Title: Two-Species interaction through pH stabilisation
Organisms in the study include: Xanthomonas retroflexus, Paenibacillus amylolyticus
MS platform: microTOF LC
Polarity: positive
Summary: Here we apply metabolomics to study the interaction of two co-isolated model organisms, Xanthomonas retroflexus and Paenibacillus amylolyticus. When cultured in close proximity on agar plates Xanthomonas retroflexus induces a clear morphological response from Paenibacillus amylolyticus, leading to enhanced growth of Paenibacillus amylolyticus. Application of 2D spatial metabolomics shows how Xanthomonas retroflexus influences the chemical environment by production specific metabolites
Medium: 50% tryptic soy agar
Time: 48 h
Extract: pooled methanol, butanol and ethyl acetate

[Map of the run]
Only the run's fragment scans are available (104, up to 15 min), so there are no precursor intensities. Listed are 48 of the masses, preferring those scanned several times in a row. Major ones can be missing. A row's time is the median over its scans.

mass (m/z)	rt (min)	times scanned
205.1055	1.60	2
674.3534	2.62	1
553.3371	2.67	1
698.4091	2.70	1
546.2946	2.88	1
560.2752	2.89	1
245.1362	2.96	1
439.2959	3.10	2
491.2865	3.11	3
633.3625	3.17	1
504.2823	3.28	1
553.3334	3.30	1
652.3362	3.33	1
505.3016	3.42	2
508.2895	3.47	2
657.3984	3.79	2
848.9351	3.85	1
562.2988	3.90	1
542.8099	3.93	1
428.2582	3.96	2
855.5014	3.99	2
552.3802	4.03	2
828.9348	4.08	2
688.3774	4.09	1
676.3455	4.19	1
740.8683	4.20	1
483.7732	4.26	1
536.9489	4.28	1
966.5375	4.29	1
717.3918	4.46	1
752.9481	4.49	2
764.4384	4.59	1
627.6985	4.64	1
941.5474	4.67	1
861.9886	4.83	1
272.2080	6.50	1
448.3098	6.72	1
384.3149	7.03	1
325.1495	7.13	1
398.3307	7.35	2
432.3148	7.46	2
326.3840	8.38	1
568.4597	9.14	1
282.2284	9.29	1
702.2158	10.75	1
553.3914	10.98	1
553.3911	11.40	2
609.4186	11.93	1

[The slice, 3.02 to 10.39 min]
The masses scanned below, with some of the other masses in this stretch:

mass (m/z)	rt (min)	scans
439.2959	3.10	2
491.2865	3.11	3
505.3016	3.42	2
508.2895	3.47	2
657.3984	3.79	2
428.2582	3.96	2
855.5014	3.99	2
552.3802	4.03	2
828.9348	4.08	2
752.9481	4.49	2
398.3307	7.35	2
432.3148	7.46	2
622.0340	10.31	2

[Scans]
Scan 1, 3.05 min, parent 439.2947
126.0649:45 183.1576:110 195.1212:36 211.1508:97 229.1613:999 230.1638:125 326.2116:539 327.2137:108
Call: Ion formula probably C22H39N4O5+. This scan alone may not settle the call.
Fragment ions: 211.1508 C16H19+ | 229.1613 C16H21O+

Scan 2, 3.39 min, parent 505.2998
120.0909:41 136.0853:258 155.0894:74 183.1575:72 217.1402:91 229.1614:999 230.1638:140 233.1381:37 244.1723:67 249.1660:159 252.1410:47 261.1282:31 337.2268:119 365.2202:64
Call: Tentatively CCC(C)C(NC(=O)C1CCCN1C(=O)C(NC(=O)C(N)Cc1ccc(O)cc1)C(C)CC)C(=O)O or a related isomer (C26H40N4O6, [M+H]+). This scan alone may not settle the call.
Structure candidates for C26H40N4O6 [M+H]+, most likely first: CCC(C)C(NC(=O)C1CCCN1C(=O)C(NC(=O)C(N)Cc1ccc(O)cc1)C(C)CC)C(=O)O (27%) | none of these (73%)
Fragment ions: 229.1614 C16H21O+ | 244.1723 C16H22NO+ | 249.1660 C19H21+ | 252.1410 C17H18NO+

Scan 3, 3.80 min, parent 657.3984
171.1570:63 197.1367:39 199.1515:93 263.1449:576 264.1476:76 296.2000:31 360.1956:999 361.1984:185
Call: [M+H]+ of C34H52N6O7; probably CC(C)C(N)C(=O)NC(C(=O)NC(C(=O)N1CCCC1C(=O)N1CCCC1C(=O)NC(Cc1ccccc1)C(=O)O)C(C)C)C(C)C or a near isomer.
Fragment ions: 199.1515 C15H19+

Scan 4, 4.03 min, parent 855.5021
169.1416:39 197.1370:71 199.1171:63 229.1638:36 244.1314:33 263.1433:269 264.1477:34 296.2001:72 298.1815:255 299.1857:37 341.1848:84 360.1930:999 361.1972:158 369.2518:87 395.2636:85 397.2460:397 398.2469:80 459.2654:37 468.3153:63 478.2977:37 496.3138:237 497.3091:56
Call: Likely formula C43H66N8O10 ([M+H]+, ion C43H67N8O10+).
Structure candidates for C43H66N8O10 [M+H]+, most likely first: CC(C)C(NC(=O)C(NC(=O)C1CCCN1C(=O)C(N)C(C)O)C(C)C)C(=O)NC(C(=O)N1CCCC1C(=O)N1CCCC1C(=O)NC(Cc1ccccc1)C(=O)O)C(C)C (16%) | none of these (84%)

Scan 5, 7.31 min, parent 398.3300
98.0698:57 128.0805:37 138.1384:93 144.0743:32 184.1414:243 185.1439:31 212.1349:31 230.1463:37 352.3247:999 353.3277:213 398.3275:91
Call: Ion formula probably C23H44NO4+.
Fragment ions: 352.3247 C22H42NO2+ (loss of CH2O2) | 398.3275 C23H44NO4+ precursor

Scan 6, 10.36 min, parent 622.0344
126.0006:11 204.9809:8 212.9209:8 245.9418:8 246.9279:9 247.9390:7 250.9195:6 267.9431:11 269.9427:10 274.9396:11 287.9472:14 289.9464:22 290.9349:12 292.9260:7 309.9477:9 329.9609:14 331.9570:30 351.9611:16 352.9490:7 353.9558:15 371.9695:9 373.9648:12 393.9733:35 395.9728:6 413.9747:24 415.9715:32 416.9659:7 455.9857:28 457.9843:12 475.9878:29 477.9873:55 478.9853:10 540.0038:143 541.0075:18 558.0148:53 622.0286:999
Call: Likely inorganic or metal-containing ion. This scan alone may not settle the call.

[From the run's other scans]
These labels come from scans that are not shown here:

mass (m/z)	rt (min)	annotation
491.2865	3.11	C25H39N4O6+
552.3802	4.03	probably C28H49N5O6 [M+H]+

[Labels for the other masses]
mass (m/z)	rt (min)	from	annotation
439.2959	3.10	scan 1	tentatively C22H39N4O5+
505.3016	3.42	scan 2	tentatively CCC(C)C(NC(=O)C1CCCN1C(=O)C(NC(=O)C(N)Cc1ccc(O)cc1)C(C)CC)C(=O)O or an isomer, C26H40N4O6 [M+H]+
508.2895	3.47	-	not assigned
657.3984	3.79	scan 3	likely CC(C)C(N)C(=O)NC(C(=O)NC(C(=O)N1CCCC1C(=O)N1CCCC1C(=O)NC(Cc1ccccc1)C(=O)O)C(C)C)C(C)C or an isomer, C34H52N6O7 [M+H]+
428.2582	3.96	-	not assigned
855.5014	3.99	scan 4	probably C43H66N8O10 [M+H]+
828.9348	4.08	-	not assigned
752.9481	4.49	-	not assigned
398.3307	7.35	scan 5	tentatively C23H44NO4+
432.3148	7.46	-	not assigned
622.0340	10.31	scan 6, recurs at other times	probably an inorganic or metal-containing ion (perhaps background, or a peak's tail)